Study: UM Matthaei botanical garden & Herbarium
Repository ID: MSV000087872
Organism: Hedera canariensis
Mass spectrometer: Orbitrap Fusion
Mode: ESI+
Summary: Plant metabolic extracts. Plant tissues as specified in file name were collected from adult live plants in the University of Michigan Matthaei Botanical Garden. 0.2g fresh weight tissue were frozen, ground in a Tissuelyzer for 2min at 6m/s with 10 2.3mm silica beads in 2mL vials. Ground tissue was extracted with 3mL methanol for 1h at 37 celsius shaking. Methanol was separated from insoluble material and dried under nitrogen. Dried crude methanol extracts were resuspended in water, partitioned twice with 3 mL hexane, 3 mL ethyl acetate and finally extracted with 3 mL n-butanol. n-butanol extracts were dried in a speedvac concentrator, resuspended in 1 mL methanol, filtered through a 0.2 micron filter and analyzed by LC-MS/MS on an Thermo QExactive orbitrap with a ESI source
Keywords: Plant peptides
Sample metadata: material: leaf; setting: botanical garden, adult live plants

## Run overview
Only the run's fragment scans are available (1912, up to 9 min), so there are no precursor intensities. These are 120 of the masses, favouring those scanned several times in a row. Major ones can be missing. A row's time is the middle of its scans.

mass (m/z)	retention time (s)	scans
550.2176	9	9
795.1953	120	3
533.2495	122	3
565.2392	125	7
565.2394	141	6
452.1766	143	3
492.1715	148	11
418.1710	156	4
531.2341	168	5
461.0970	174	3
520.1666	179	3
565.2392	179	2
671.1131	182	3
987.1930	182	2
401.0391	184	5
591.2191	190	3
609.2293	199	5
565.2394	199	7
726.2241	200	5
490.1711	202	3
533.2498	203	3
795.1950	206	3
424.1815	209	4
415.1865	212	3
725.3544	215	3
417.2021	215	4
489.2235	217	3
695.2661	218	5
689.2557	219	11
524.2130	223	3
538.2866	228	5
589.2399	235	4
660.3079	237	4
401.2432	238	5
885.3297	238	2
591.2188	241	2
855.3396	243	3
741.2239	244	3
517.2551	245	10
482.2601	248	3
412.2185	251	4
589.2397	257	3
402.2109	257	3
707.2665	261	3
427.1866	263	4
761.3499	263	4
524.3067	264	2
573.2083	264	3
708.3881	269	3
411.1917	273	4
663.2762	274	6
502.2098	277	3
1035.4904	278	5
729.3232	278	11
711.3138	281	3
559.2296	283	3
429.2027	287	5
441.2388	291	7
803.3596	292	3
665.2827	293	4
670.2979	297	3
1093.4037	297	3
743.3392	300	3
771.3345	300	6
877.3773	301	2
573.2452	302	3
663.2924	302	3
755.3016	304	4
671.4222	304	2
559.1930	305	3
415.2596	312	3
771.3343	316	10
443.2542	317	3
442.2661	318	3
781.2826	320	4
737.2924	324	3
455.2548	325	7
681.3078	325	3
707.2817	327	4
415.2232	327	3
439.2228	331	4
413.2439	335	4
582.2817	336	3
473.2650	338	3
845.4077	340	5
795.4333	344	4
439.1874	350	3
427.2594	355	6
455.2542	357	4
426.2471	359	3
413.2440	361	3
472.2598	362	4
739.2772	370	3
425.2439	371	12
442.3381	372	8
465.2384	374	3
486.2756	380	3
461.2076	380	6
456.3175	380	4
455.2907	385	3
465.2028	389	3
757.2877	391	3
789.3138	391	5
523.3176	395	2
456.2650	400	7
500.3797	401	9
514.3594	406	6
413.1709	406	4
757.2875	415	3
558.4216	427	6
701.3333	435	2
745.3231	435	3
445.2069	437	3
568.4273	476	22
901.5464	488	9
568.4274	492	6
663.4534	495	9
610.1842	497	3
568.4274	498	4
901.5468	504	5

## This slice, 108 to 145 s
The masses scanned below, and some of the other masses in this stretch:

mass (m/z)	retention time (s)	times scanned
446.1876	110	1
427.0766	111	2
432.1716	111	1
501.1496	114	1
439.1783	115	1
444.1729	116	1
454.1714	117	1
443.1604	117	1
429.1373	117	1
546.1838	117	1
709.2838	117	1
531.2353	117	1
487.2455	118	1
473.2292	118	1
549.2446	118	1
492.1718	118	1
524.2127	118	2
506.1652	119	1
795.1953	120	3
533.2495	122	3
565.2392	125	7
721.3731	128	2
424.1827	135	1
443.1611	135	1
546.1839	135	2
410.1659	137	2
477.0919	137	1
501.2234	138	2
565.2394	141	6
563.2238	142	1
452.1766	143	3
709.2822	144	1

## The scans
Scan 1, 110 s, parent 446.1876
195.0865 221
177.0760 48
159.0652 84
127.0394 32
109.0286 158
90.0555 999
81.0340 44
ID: Candidate ion formulas, none certain: C16H32NO13+ 0.63. Under C16H32NO13+: fragment formulas: 195.0865 C7H15O6+, 177.0760 C7H13O5+, 159.0652 C7H11O4+, 109.0286 C6H5O2+, 81.0340 C5H5O+.

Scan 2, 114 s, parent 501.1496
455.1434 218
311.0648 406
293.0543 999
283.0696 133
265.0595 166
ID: Losses from the precursor: CH2O2 to 455.1434.

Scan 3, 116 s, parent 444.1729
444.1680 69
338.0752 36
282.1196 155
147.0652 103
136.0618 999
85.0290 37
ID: C17H26N5O9+; most likely C17H25N5O9 as [M+H]+. No structure assigned.
Structure candidates for C17H25N5O9 [M+H]+, most likely first: 5% COC1C(OC2OC(CO)C(O)C(O)C2O)C(CO)OC1n1cnc2c(N)ncnc21 (in silico) | 5% COC1C(CO)OC(n2cnc3c(N)ncnc32)C1OC1OC(CO)C(O)C(O)C1O (in silico) | 90% not listed
Assigned peaks: 444.1680 C17H26N5O9+ (precursor) | 282.1196 C11H16N5O4+ (loss of C6H10O5) | 147.0652 C6H11O4+ | 136.0618 C5H6N5+

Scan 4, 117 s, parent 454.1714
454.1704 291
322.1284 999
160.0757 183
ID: C21H28NO10+; most likely C21H27NO10 as [M+H]+. No structure assigned.
Structure candidates for C21H27NO10 [M+H]+, most likely first: 14% OC1COC(OCC2OC(OCc3ccc4ccccc4n3)C(O)C(O)C2O)C(O)C1O (in silico) | 4% OC1COC(OCC2OC(OCc3ccc4cccnc4c3)C(O)C(O)C2O)C(O)C1O (in silico) | 82% not listed
Assigned peaks: 454.1704 C21H28NO10+ (precursor) | 322.1284 C16H20NO6+ (loss of C5H8O4) | 160.0757 C10H10NO+

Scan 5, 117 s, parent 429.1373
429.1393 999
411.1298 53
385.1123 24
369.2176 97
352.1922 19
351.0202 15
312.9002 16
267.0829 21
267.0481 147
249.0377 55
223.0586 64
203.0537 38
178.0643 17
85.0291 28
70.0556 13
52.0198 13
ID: C17H26NaO11+; most likely C17H26O11 as [M+Na]+. No structure assigned.
Assigned peaks: 429.1393 C17H26NaO11+ (precursor) | 267.0481 C10H12NaO7+ (loss of C7H14O4) | 249.0377 C10H10NaO6+ (loss of C7H16O5) | 223.0586 C9H12NaO5+ | 203.0537 C6H12NaO6+ | 85.0291 C4H5O2+

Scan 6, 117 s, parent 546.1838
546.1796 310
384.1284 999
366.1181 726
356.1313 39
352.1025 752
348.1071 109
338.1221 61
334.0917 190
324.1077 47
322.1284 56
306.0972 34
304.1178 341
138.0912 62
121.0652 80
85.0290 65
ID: Low-mass fragments fit 138.0912 C8H12NO+, 121.0652 C8H9O+. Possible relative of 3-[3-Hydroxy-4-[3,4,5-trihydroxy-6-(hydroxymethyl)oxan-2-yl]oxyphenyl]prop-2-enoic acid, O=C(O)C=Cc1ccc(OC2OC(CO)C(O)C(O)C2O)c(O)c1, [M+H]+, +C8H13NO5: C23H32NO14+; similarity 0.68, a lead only.

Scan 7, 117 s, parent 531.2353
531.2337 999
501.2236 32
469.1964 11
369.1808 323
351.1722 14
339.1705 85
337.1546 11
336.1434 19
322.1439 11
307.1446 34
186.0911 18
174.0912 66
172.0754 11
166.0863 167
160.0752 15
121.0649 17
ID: C27H35N2O9+; most likely C27H34N2O9 as [M+H]+. No structure assigned.
Assigned peaks: 531.2337 C27H35N2O9+ (precursor) | 501.2236 C26H33N2O8+ (loss of CH2O) | 369.1808 C21H25N2O4+ (loss of C6H10O5) | 339.1705 C20H23N2O3+ (loss of C7H12O6) | 307.1446 C19H19N2O2+ | 186.0911 C12H12NO+ | 174.0912 C11H12NO+ | 166.0863 C9H12NO2+ | 160.0752 C10H10NO+ | 121.0649 C8H9O+

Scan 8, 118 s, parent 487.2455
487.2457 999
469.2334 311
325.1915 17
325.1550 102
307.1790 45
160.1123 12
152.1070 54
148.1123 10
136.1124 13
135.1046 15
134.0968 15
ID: Low-mass fragments fit 152.1070 C9H14NO+. Candidate ion formulas, none certain: C26H35N2O7+ 0.23.

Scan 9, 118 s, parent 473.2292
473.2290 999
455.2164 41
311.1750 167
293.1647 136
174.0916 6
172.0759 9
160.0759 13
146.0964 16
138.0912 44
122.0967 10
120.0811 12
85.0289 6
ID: C25H33N2O7+; most likely C25H32N2O7 as [M+H]+. No structure assigned.
Structure candidates for C25H32N2O7 [M+H]+, most likely first: 15% CC=C1CN2C3Cc4c(n(C5OC(CO)C(O)C(O)C5O)c5ccccc45)C2(O)CC1C3CO (in silico) | 85% not listed
Assigned peaks: 473.2290 C25H33N2O7+ (precursor) | 311.1750 C19H23N2O2+ (loss of C6H10O5) | 293.1647 C19H21N2O+ (loss of C6H12O6) | 172.0759 C11H10NO+ | 160.0759 C10H10NO+ | 146.0964 C10H12N+ | 138.0912 C8H12NO+ | 122.0967 C8H12N+ | 120.0811 C8H10N+

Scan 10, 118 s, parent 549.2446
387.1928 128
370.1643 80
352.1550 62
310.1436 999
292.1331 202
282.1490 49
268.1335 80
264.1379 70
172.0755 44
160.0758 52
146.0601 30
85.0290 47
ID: Ion formula C27H37N2O10+; adduct and structure open. Another ion of the same compound would help confirm this.
Assigned peaks: 387.1928 C21H27N2O5+ (loss of C6H10O5) | 370.1643 C21H24NO5+ (loss of C6H13NO5) | 352.1550 C21H22NO4+ (loss of C6H15NO6) | 310.1436 C19H20NO3+ | 292.1331 C19H18NO2+ | 282.1490 C18H20NO2+ | 268.1335 C17H18NO2+ | 264.1379 C18H18NO+ | 172.0755 C11H10NO+ | 160.0758 C10H10NO+ | 85.0290 C4H5O2+

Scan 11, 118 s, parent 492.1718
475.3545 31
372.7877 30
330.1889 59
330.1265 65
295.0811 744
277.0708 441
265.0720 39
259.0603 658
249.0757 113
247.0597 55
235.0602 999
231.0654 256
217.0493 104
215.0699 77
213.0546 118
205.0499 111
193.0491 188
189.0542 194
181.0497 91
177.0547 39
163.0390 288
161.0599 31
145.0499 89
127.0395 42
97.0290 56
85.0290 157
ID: C20H30NO13+; most likely C20H26O13 as [M+NH4]+. No structure assigned.
Assigned peaks: 295.0811 C14H15O7+ (loss of C6H15NO6) | 259.0603 C14H11O5+ | 249.0757 C13H13O5+ | 247.0597 C13H11O5+ | 235.0602 C12H11O5+ | 231.0654 C13H11O4+ | 217.0493 C12H9O4+ | 215.0699 C13H11O3+ | 213.0546 C13H9O3+ | 205.0499 C11H9O4+ | 193.0491 C10H9O4+ | 189.0542 C11H9O3+ | 181.0497 C9H9O4+ | 163.0390 C9H7O3+ | 145.0499 C6H9O4+ | 127.0395 C6H7O3+ | 97.0290 C5H5O2+ | 85.0290 C4H5O2+

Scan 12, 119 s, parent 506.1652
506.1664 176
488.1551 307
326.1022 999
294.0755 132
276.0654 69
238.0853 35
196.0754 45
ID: C24H28NO11+; most likely C24H27NO11 as [M+H]+. No structure assigned.
Assigned peaks: 506.1664 C24H28NO11+ (precursor) | 488.1551 C24H26NO10+ (loss of H2O) | 326.1022 C18H16NO5+ (loss of C6H12O6) | 294.0755 C17H12NO4+ | 276.0654 C17H10NO3+ | 196.0754 C13H10NO+

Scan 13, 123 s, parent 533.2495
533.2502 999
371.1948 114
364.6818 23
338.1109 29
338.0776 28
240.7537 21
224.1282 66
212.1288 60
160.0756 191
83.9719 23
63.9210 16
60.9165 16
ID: C27H37N2O9+; most likely C27H36N2O9 as [M+H]+. No structure assigned.
Structure candidates for C27H36N2O9 [M+H]+, most likely first: 15% CC=C1CN2CCc3c([nH]c4cccc(OC5OC(CO)C(O)C(O)C5O)c34)C2CC1C(CO)C(=O)OC (in silico) | 85% not listed
Assigned peaks: 533.2502 C27H37N2O9+ (precursor) | 371.1948 C18H29NO7+• | 338.1109 C15H18N2O7+• | 224.1282 C12H18NO3+ | 212.1288 C11H18NO3+ | 160.0756 C10H10NO+

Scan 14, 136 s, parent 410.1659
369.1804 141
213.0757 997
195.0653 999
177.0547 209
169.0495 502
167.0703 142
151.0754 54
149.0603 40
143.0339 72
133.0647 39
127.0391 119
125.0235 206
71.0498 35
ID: C16H28NO11+; most likely C16H24O11 as [M+NH4]+. No structure assigned.
Structure candidates for C16H24O11 [M+NH4]+, most likely first: 14% CC1OC(O)CC2C(C(=O)O)=COC(OC3OC(CO)C(O)C(O)C3O)C12 (in silico) | 3% CC(O)C1C(OC2OC(CO)C(O)C(O)C2O)OC=C2C(=O)OC(O)CC21 (in silico) | 83% not listed
Assigned peaks: 213.0757 C10H13O5+ (loss of C6H15NO6) | 195.0653 C10H11O4+ | 177.0547 C10H9O3+ | 169.0495 C8H9O4+ | 167.0703 C9H11O3+ | 151.0754 C9H11O2+ | 149.0603 C9H9O2+ | 143.0339 C6H7O4+ | 127.0391 C6H7O3+ | 125.0235 C6H5O3+

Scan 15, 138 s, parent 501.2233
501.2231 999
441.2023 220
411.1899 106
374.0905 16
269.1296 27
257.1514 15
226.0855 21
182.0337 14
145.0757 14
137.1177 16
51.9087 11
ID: Ion formula probably C26H33N2O8+.
Assigned peaks: 501.2231 C26H33N2O8+ (precursor) | 441.2023 C24H29N2O6+ (loss of C2H4O2) | 411.1899 C20H29NO8+• | 269.1296 C16H17N2O2+ | 226.0855 C14H12NO2+ | 145.0757 C9H9N2+

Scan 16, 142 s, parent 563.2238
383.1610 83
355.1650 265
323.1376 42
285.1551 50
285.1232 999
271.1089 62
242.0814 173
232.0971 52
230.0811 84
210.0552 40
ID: Candidate ion formulas, none certain: C27H35N2O11+ 0.52. Under C27H35N2O11+: fragment formulas: 383.1610 C21H23N2O5+, 355.1650 C20H23N2O4+, 285.1551 C11H25O8+, 285.1232 C16H17N2O3+, 271.1089 C15H15N2O3+, 242.0814 C14H12NO3+, 232.0971 C13H14NO3+, 230.0811 C13H12NO3+, 210.0552 C13H8NO2+.

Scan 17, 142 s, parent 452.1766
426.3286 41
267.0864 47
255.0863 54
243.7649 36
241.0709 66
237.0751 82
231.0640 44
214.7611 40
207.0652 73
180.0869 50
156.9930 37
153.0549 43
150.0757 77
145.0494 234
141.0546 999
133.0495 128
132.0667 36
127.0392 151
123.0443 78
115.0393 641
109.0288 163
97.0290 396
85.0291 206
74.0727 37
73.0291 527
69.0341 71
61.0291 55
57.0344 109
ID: C18H30NO12+; most likely C18H26O12 as [M+NH4]+. No structure assigned. Class: Organooxygen compounds.
Assigned peaks: 255.0863 C12H15O6+ (loss of C6H15NO6) | 241.0709 C11H13O6+ | 237.0751 C12H13O5+ | 207.0652 C11H11O4+ | 180.0869 C6H14NO5+ | 153.0549 C8H9O3+ | 150.0757 C5H12NO4+ | 145.0494 C6H9O4+ | 141.0546 C7H9O3+ | 133.0495 C5H9O4+ | 127.0392 C6H7O3+ | 123.0443 C7H7O2+ | 115.0393 C5H7O3+ | 109.0288 C6H5O2+ | 97.0290 C5H5O2+ | 85.0291 C4H5O2+ | 73.0291 C3H5O2+ | 69.0341 C4H5O+ | 61.0291 C2H5O2+ | 57.0344 C3H5O+

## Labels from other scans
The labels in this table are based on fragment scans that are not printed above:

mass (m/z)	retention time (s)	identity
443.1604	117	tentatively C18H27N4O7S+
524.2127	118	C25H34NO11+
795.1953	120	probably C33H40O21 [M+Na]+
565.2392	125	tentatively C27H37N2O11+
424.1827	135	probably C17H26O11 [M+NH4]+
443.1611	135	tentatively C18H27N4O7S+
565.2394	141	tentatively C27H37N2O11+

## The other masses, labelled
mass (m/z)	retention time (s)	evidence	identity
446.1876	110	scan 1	unknown
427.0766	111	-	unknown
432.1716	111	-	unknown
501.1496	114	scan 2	unknown
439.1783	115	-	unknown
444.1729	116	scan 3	probably C17H25N5O9 [M+H]+
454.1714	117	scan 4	probably C21H27NO10 [M+H]+
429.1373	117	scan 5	probably C17H26O11 [M+Na]+
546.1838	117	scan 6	unknown
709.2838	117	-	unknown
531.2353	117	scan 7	probably C27H34N2O9 [M+H]+
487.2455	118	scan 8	unknown
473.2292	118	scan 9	probably C25H32N2O7 [M+H]+
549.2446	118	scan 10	probably C27H37N2O10+
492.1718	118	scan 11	probably C20H26O13 [M+NH4]+
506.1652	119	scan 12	probably C24H27NO11 [M+H]+
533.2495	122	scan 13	probably C27H36N2O9 [M+H]+
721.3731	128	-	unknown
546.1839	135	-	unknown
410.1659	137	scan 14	probably C16H24O11 [M+NH4]+
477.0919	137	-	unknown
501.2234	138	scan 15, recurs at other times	tentatively C26H33N2O8+ (perhaps background, or a peak's tail)
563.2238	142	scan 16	unknown
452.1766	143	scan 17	probably C18H26O12 [M+NH4]+
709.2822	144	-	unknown